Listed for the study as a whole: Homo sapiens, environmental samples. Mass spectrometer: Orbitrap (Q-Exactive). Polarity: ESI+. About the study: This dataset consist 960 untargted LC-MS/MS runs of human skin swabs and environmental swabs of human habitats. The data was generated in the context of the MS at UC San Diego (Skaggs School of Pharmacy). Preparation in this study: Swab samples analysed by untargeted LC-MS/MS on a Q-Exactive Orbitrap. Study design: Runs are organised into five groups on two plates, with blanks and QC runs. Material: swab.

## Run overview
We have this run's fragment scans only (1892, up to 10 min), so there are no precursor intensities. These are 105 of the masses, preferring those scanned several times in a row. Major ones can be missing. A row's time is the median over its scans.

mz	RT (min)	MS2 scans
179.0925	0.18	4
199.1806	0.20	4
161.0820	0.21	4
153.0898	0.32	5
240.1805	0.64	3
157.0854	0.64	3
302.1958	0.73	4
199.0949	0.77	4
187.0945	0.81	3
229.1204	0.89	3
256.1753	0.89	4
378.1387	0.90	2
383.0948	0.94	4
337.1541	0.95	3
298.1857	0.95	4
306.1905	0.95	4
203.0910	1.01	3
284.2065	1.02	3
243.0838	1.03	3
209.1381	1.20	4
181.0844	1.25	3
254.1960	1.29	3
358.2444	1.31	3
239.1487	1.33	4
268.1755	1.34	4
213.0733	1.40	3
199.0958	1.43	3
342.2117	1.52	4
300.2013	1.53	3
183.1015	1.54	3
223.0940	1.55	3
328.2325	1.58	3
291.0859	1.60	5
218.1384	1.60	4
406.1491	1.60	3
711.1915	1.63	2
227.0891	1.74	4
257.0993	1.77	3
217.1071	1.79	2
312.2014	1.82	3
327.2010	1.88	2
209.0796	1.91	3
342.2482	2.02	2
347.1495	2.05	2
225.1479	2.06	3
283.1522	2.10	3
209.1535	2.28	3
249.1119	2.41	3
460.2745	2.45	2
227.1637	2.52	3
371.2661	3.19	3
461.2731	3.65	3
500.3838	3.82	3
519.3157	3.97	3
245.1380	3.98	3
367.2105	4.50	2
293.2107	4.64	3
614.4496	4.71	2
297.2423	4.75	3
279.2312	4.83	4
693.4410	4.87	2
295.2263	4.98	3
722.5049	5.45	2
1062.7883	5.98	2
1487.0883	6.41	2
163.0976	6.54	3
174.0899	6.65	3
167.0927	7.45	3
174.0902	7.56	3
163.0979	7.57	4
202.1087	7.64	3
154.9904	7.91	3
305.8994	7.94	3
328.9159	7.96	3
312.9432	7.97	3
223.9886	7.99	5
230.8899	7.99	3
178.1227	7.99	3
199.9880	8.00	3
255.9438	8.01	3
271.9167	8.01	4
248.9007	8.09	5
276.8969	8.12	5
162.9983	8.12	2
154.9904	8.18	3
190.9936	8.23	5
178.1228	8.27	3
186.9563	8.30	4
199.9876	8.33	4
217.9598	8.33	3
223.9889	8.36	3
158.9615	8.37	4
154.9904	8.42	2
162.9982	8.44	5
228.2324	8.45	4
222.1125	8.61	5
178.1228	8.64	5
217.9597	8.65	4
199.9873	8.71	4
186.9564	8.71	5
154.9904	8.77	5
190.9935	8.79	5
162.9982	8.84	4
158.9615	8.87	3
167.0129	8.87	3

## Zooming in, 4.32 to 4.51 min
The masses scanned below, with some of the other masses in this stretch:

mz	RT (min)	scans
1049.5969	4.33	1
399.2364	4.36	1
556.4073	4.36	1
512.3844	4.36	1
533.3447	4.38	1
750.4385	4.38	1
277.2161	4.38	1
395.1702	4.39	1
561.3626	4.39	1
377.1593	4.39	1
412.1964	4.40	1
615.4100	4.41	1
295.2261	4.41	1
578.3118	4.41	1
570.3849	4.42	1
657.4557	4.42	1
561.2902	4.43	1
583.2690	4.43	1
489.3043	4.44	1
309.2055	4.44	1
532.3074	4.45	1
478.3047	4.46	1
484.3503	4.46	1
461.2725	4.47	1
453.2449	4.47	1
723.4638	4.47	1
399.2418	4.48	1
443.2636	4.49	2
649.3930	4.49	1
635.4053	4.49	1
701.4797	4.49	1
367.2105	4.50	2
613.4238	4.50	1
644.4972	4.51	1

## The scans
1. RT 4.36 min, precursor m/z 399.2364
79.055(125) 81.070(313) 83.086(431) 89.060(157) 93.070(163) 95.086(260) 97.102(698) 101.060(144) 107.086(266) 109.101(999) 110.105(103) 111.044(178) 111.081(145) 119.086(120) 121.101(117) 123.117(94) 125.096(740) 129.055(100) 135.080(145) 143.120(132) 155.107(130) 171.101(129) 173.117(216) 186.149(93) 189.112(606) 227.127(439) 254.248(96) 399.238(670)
C21H35O7+; most likely C21H34O7 as [M+H]+. No structure assigned.
Assigned peaks:
- 79.055 C6H7+
- 81.070 C6H9+
- 83.086 C6H11+
- 89.060 C4H9O2+
- 93.070 C7H9+
- 95.086 C7H11+
- 97.102 C7H13+
- 101.060 C5H9O2+
- 107.086 C8H11+
- 109.101 C8H13+
- 111.044 C6H7O2+
- 111.081 C7H11O+
- 119.086 C9H11+
- 121.101 C9H13+
- 123.117 C9H15+
- 125.096 C8H13O+
- 129.055 C6H9O3+
- 135.080 C9H11O+
- 155.107 C9H15O2+
- 171.101 C9H15O3+
- 173.117 C9H17O3+
- 189.112 C9H17O4+
- 227.127 C12H19O4+ loss of C9H16O3
- 399.238 C21H35O7+ (precursor)

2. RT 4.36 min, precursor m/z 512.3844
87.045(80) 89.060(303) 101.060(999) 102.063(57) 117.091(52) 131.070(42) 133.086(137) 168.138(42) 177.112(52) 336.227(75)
Low-mass fragments fit 117.091 C6H13O2+, 101.060 C5H9O2+, 89.060 C4H9O2+, 87.045 C4H7O2+. Commonly read as 89.060 (polyethylene glycol unit), though other structures fit.

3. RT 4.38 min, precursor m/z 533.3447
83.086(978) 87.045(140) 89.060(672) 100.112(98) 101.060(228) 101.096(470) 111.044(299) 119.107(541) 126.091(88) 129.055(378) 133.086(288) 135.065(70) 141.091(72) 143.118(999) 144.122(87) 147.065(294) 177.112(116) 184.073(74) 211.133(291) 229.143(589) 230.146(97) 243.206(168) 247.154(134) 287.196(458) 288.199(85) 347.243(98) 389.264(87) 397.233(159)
Low-mass fragments fit 126.091 C7H12NO+, 119.107 C6H15O2+, 111.044 C6H7O2+, 101.096 C6H13O+, 101.060 C5H9O2+, 100.112 C6H14N+, 89.060 C4H9O2+, 87.045 C4H7O2+, 83.086 C6H11+. Commonly read as 89.060 (polyethylene glycol unit), though other structures fit.

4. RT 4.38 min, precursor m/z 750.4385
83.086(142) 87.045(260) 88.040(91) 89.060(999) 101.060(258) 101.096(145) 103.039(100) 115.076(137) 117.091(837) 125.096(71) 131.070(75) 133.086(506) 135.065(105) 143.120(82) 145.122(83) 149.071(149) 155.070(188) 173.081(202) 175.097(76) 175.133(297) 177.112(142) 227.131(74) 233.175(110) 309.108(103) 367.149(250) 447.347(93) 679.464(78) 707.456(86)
Ion formula probably C40H64NO12+. Another ion of the same compound would help confirm this.
Assigned peaks:
- 83.086 C6H11+
- 87.045 C4H7O2+
- 88.040 C3H6NO2+
- 89.060 C4H9O2+
- 101.060 C5H9O2+
- 101.096 C6H13O+
- 103.039 C4H7O3+
- 115.076 C6H11O2+
- 117.091 C6H13O2+
- 125.096 C8H13O+
- 131.070 C6H11O3+
- 135.065 C5H11O4+
- 145.122 C8H17O2+
- 155.070 C8H11O3+
- 173.081 C8H13O4+
- 175.097 C8H15O4+
- 175.133 C9H19O3+
- 233.175 C12H25O4+
- 367.149 C29H19+
- 447.347 C28H47O4+

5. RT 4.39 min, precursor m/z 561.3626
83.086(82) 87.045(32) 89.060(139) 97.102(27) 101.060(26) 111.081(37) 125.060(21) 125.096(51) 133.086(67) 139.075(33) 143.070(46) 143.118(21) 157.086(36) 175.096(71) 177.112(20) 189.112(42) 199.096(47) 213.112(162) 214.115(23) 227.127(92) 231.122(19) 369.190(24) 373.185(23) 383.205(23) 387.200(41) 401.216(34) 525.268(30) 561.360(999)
C27H54NaO10+; most likely C27H54O10 as [M+Na]+. No structure assigned. Another ion of the same compound would help confirm this.
Assigned peaks:
- 83.086 C6H11+
- 87.045 C4H7O2+
- 89.060 C4H9O2+
- 97.102 C7H13+
- 101.060 C5H9O2+
- 111.081 C7H11O+
- 125.060 C7H9O2+
- 125.096 C8H13O+
- 139.075 C8H11O2+
- 143.070 C7H11O3+
- 157.086 C8H13O3+
- 175.096 C8H15O4+
- 189.112 C9H17O4+
- 199.096 C10H15O4+
- 213.112 C11H17O4+
- 227.127 C12H19O4+
- 231.122 C11H19O5+
- 373.185 C16H30NaO8+ loss of C11H24O2
- 387.200 C17H32NaO8+ loss of C10H22O2
- 401.216 C18H34NaO8+ loss of C9H20O2
- 561.360 C27H54NaO10+ (precursor)

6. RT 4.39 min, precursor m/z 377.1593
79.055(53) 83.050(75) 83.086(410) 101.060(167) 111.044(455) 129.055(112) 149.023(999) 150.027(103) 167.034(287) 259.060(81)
Ion formula C20H25O7+; adduct and structure open. Another ion of the same compound would help confirm this.
Assigned peaks:
- 79.055 C6H7+
- 83.050 C5H7O+
- 83.086 C6H11+
- 101.060 C5H9O2+
- 111.044 C6H7O2+
- 129.055 C6H9O3+
- 149.023 C8H5O3+
- 167.034 C8H7O4+
- 259.060 C14H11O5+ loss of C6H14O2

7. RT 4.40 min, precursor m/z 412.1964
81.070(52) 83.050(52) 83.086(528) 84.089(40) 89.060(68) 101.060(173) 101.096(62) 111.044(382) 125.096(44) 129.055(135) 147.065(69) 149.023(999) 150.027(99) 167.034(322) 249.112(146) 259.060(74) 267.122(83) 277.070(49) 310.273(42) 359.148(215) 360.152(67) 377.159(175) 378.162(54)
C20H30NO8+; most likely C20H26O8 as [M+NH4]+. No structure assigned.
Assigned peaks:
- 81.070 C6H9+
- 83.050 C5H7O+
- 83.086 C6H11+
- 89.060 C4H9O2+
- 101.060 C5H9O2+
- 101.096 C6H13O+
- 111.044 C6H7O2+
- 125.096 C8H13O+
- 129.055 C6H9O3+
- 147.065 C6H11O4+
- 149.023 C8H5O3+
- 167.034 C8H7O4+
- 249.112 C14H17O4+ loss of C6H13NO4
- 267.122 C14H19O5+ loss of C6H11NO3
- 359.148 C20H23O6+ loss of 2 H2O + NH3
- 377.159 C20H25O7+ loss of H2O + NH3

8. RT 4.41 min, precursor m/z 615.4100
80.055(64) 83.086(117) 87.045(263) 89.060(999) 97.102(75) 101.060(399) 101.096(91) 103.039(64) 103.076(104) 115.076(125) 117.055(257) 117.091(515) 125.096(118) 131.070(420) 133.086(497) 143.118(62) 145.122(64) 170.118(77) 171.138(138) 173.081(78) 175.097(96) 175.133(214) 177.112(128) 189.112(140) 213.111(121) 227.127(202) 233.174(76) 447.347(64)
Formula candidates: C33H59O10+, score 0.72. The first would be C33H58O10 as [M+H]+. If C33H59O10+: fragments: 447.347 C28H47O4+, 233.174 C12H25O4+, 227.127 C12H19O4+, 189.112 C9H17O4+, 175.133 C9H19O3+, 175.097 C8H15O4+, 173.081 C8H13O4+, 171.138 C10H19O2+, 145.122 C8H17O2+, 131.070 C6H11O3+, 125.096 C8H13O+, 117.091 C6H13O2+, 117.055 C5H9O3+, 115.076 C6H11O2+, 103.076 C5H11O2+, 103.039 C4H7O3+, 101.096 C6H13O+, 101.060 C5H9O2+, 97.102 C7H13+, 89.060 C4H9O2+, 87.045 C4H7O2+, 83.086 C6H11+.

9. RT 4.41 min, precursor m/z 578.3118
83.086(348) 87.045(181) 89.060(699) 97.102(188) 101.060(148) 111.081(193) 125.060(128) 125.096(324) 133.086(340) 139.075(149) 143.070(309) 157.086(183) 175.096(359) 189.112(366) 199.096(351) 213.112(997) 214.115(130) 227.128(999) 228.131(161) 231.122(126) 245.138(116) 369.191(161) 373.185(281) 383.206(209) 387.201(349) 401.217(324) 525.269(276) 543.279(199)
Formula candidates: C31H48NO7S+, score 0.14. Low-mass fragments fit 125.096 C8H13O+, 125.060 C7H9O2+, 111.081 C7H11O+, 101.060 C5H9O2+, 97.102 C7H13+, 89.060 C4H9O2+, 87.045 C4H7O2+, 83.086 C6H11+. Commonly read as 89.060 (polyethylene glycol unit), though other structures fit.

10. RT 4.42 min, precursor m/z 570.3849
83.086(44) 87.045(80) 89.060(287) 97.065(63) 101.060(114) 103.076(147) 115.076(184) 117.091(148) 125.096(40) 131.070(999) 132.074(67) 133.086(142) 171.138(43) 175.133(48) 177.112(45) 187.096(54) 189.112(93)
Ion formula probably C27H56NO11+.
Assigned peaks:
- 83.086 C6H11+
- 87.045 C4H7O2+
- 89.060 C4H9O2+
- 97.065 C6H9O+
- 101.060 C5H9O2+
- 103.076 C5H11O2+
- 115.076 C6H11O2+
- 117.091 C6H13O2+
- 125.096 C8H13O+
- 131.070 C6H11O3+
- 171.138 C10H19O2+
- 175.133 C9H19O3+
- 187.096 C9H15O4+
- 189.112 C9H17O4+

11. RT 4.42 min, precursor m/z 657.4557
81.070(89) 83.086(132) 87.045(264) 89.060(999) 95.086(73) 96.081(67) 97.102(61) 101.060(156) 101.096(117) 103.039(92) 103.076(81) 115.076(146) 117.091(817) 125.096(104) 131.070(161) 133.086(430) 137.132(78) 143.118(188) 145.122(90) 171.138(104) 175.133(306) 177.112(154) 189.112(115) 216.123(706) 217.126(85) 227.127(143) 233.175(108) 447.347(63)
Ion formula probably C34H66NaO10+. The call may need more than this one scan.
Possible structures for C34H66O10 [M+Na]+ (probability):
- CCCCCCCCCCCCCCCCCC(=O)OCCOCCOCCOCCOCCOCCOCCOC(C)=O: 0.35
- none of these: 0.65
Assigned peaks:
- 81.070 C6H9+
- 83.086 C6H11+
- 87.045 C4H7O2+
- 95.086 C7H11+
- 97.102 C7H13+
- 101.060 C5H9O2+
- 101.096 C6H13O+
- 103.039 C4H7O3+
- 103.076 C5H11O2+
- 115.076 C6H11O2+
- 117.091 C6H13O2+
- 125.096 C8H13O+
- 131.070 C6H11O3+
- 137.132 C10H17+
- 145.122 C8H17O2+
- 171.138 C10H19O2+
- 175.133 C9H19O3+
- 189.112 C9H17O4+
- 227.127 C12H19O4+
- 233.175 C12H25O4+
- 447.347 C26H48NaO4+

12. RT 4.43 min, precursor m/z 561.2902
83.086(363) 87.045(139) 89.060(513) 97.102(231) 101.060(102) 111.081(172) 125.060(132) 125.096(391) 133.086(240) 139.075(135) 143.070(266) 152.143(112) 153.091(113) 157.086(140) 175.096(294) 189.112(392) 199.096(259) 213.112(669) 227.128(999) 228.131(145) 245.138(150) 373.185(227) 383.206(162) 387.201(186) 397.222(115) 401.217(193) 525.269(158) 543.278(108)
Ion formula probably C27H45O12+.
Assigned peaks:
- 83.086 C6H11+
- 87.045 C4H7O2+
- 89.060 C4H9O2+
- 97.102 C7H13+
- 101.060 C5H9O2+
- 111.081 C7H11O+
- 125.060 C7H9O2+
- 125.096 C8H13O+
- 139.075 C8H11O2+
- 143.070 C7H11O3+
- 153.091 C9H13O2+
- 157.086 C8H13O3+
- 175.096 C8H15O4+
- 189.112 C9H17O4+
- 199.096 C10H15O4+
- 213.112 C11H17O4+
- 227.128 C12H19O4+
- 245.138 C12H21O5+
- 373.185 C18H29O8+ loss of C9H16O4
- 383.206 C20H31O7+ loss of C7H14O5
- 387.201 C19H31O8+ loss of C8H14O4
- 397.222 C21H33O7+ loss of C6H12O5
- 401.217 C20H33O8+ loss of C7H12O4
- 525.269 C27H41O10+ loss of 2 H2O
- 543.278 C27H43O11+ loss of H2O

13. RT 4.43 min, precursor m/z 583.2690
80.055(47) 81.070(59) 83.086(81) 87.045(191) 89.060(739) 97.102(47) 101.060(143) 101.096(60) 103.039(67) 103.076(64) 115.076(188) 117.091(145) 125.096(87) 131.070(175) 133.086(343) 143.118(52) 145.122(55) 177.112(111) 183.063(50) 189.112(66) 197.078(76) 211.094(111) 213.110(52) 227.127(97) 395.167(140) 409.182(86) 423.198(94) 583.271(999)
Formula candidates: C31H44NaO7S+, score 0.20. Low-mass fragments fit 143.118 C7H15N2O+, 131.070 C6H11O3+, 125.096 C8H13O+, 117.091 C6H13O2+, 115.076 C6H11O2+, 103.076 C5H11O2+, 103.039 C4H7O3+, 101.096 C6H13O+, 101.060 C5H9O2+, 97.102 C7H13+, 89.060 C4H9O2+, 87.045 C4H7O2+, 83.086 C6H11+, 81.070 C6H9+. Commonly read as 89.060 (polyethylene glycol unit), though other structures fit.

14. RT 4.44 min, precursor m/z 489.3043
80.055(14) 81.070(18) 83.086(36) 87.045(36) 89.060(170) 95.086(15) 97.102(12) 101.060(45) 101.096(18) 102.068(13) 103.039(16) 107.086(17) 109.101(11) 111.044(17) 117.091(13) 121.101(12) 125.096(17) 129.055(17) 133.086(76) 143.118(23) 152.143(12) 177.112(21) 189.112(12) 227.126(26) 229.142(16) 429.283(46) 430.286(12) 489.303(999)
Precursor loses C2H4O2 to 429.283. Low-mass fragments fit 152.143 C10H18N+, 129.055 C6H9O3+, 121.101 C9H13+, 117.091 C6H13O2+, 111.044 C6H7O2+, 109.101 C8H13+, 107.086 C8H11+, 103.039 C4H7O3+, 101.096 C6H13O+, 101.060 C5H9O2+, 97.102 C7H13+, 95.086 C7H11+, 89.060 C4H9O2+, 87.045 C4H7O2+, 83.086 C6H11+, 81.070 C6H9+. Commonly read as 89.060 (polyethylene glycol unit), though other structures fit.

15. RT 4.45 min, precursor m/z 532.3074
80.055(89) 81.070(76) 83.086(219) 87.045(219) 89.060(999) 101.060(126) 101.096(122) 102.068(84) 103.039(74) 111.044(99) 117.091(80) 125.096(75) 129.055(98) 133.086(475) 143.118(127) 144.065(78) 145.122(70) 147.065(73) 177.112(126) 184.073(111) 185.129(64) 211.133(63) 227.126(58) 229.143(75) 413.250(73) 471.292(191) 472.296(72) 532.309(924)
Low-mass fragments fit 144.065 C6H10NO3+, 129.055 C6H9O3+, 125.096 C8H13O+, 117.091 C6H13O2+, 111.044 C6H7O2+, 103.039 C4H7O3+, 101.096 C6H13O+, 101.060 C5H9O2+, 89.060 C4H9O2+, 87.045 C4H7O2+, 83.086 C6H11+, 81.070 C6H9+. Commonly read as 89.060 (polyethylene glycol unit), though other structures fit.

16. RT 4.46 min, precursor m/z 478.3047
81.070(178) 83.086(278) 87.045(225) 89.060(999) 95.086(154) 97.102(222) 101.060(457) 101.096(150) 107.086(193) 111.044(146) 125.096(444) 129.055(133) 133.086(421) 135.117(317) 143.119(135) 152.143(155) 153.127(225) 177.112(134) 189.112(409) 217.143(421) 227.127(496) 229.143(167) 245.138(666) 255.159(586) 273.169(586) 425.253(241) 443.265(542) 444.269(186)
Low-mass fragments fit 152.143 C10H18N+, 135.117 C10H15+, 125.096 C8H13O+, 111.044 C6H7O2+, 107.086 C8H11+, 101.096 C6H13O+, 101.060 C5H9O2+, 97.102 C7H13+, 95.086 C7H11+, 89.060 C4H9O2+, 87.045 C4H7O2+, 83.086 C6H11+, 81.070 C6H9+. Commonly read as 89.060 (polyethylene glycol unit), though other structures fit.

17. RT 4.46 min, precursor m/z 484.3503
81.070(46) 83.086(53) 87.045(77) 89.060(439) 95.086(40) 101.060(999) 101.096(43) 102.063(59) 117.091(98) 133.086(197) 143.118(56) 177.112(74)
Ion formula probably C23H50NO9+. A better scan would help confirm this.
Assigned peaks:
- 81.070 C6H9+
- 83.086 C6H11+
- 87.045 C4H7O2+
- 89.060 C4H9O2+
- 95.086 C7H11+
- 101.060 C5H9O2+
- 101.096 C6H13O+
- 117.091 C6H13O2+

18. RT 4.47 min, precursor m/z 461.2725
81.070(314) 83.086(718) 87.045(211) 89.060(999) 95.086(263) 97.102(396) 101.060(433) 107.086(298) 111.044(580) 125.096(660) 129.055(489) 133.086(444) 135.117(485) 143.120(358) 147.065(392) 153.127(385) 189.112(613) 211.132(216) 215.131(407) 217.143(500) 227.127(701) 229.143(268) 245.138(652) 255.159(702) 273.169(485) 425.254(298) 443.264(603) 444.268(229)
Ion formula probably C23H41O9+.
Assigned peaks:
- 81.070 C6H9+
- 83.086 C6H11+
- 87.045 C4H7O2+
- 89.060 C4H9O2+
- 95.086 C7H11+
- 97.102 C7H13+
- 101.060 C5H9O2+
- 107.086 C8H11+
- 111.044 C6H7O2+
- 125.096 C8H13O+
- 129.055 C6H9O3+
- 135.117 C10H15+
- 147.065 C6H11O4+
- 153.127 C10H17O+
- 189.112 C9H17O4+
- 211.132 C12H19O3+
- 217.143 C11H21O4+
- 227.127 C12H19O4+
- 229.143 C12H21O4+
- 245.138 C12H21O5+
- 255.159 C14H23O4+
- 273.169 C14H25O5+ loss of C9H16O4
- 425.254 C23H37O7+ loss of 2 H2O
- 443.264 C23H39O8+ loss of H2O

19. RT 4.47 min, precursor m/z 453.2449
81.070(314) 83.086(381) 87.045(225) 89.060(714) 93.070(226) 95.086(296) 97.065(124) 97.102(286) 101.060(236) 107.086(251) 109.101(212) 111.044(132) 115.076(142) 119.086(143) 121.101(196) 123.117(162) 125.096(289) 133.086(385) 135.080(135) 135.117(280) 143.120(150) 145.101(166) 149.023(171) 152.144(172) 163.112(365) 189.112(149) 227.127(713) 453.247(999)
Ion formula probably C22H38NaO8+. Another ion of the same compound would help confirm this.
Assigned peaks:
- 81.070 C6H9+
- 83.086 C6H11+
- 87.045 C4H7O2+
- 89.060 C4H9O2+
- 93.070 C7H9+
- 95.086 C7H11+
- 97.065 C6H9O+
- 97.102 C7H13+
- 101.060 C5H9O2+
- 107.086 C8H11+
- 109.101 C8H13+
- 111.044 C6H7O2+
- 115.076 C6H11O2+
- 119.086 C9H11+
- 121.101 C9H13+
- 123.117 C9H15+
- 125.096 C8H13O+
- 135.080 C9H11O+
- 135.117 C10H15+
- 145.101 C11H13+
- 149.023 C8H5O3+
- 163.112 C11H15O+
- 189.112 C9H17O4+
- 227.127 C12H19O4+
- 453.247 C22H38NaO8+ (precursor)

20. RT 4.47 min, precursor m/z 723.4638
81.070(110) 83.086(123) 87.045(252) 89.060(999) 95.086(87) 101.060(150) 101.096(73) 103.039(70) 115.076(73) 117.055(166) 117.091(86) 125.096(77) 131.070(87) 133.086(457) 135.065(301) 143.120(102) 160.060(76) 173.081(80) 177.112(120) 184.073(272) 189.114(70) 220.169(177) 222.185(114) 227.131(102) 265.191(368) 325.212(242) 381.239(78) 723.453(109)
Low-mass fragments fit 131.070 C6H11O3+, 125.096 C8H13O+, 117.091 C6H13O2+, 117.055 C5H9O3+, 115.076 C6H11O2+, 103.039 C4H7O3+, 101.096 C6H13O+, 101.060 C5H9O2+, 95.086 C7H11+, 89.060 C4H9O2+, 87.045 C4H7O2+, 83.086 C6H11+, 81.070 C6H9+. Commonly read as 89.060 (polyethylene glycol unit), though other structures fit.

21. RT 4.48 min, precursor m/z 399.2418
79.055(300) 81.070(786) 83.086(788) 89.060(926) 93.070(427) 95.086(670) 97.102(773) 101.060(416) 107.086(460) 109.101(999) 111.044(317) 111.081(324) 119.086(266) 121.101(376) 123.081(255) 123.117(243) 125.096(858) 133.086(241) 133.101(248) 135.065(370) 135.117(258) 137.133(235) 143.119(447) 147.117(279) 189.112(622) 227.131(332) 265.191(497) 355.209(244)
Low-mass fragments fit 147.117 C11H15+, 137.133 C10H17+, 135.117 C10H15+, 123.117 C9H15+, 123.081 C8H11O+, 121.101 C9H13+, 119.086 C9H11+, 111.081 C7H11O+, 111.044 C6H7O2+, 109.101 C8H13+, 107.086 C8H11+, 101.060 C5H9O2+, 97.102 C7H13+, 95.086 C7H11+, 93.070 C7H9+, 89.060 C4H9O2+, 83.086 C6H11+, 81.070 C6H9+, 79.055 C6H7+. Commonly read as 89.060 (polyethylene glycol unit), though other structures fit.

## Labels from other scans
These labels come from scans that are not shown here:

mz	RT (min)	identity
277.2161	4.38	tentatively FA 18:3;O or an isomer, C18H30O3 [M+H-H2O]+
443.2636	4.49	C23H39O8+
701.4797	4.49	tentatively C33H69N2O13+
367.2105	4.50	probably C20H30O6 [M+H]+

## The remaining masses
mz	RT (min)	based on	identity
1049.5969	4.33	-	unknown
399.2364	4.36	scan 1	probably C21H34O7 [M+H]+
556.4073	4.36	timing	probably [M+NH4]+ of the molecule that gives 561.3626 (C27H54O10)
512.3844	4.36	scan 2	unknown
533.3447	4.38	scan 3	unknown
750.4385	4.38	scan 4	tentatively C40H64NO12+
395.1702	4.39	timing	probably [M+H]+ of the molecule that gives 412.1964 (C20H26O8)
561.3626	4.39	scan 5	probably C27H54O10 [M+Na]+
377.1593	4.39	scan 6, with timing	probably [M+H-H2O]+ of the molecule that gives 412.1964 (C20H26O8)
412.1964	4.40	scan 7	probably C20H26O8 [M+NH4]+
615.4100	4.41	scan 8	unknown
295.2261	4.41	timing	probably [M+H]+ of the molecule that gives 277.2161 (tentatively FA 18:3;O or an isomer)
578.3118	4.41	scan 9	unknown
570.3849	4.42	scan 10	tentatively C27H56NO11+
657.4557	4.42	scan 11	tentatively C34H66NaO10+
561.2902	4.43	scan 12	tentatively C27H45O12+
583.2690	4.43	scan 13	unknown
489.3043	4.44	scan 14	unknown
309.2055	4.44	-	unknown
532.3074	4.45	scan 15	unknown
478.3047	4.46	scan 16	unknown
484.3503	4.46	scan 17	tentatively C23H50NO9+
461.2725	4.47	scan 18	tentatively C23H41O9+
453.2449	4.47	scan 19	tentatively C22H38NaO8+
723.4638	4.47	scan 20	unknown
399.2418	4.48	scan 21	unknown
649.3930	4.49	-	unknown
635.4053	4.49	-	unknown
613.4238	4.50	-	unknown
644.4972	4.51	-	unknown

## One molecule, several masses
- At 4.38 min, 2 masses probably come from one molecule, tentatively FA 18:3;O or an isomer (C18H30O3): 277.2161 [M+H-H2O]+ and 295.2261 [M+H]+.
- At 4.39 min, 2 masses probably come from one molecule, C27H54O10: 561.3626 [M+Na]+ and 556.4073 [M+NH4]+.
- At 4.40 min, 3 masses probably come from one molecule, C20H26O8: 412.1964 [M+NH4]+, 395.1702 [M+H]+ and 377.1593 [M+H-H2O]+.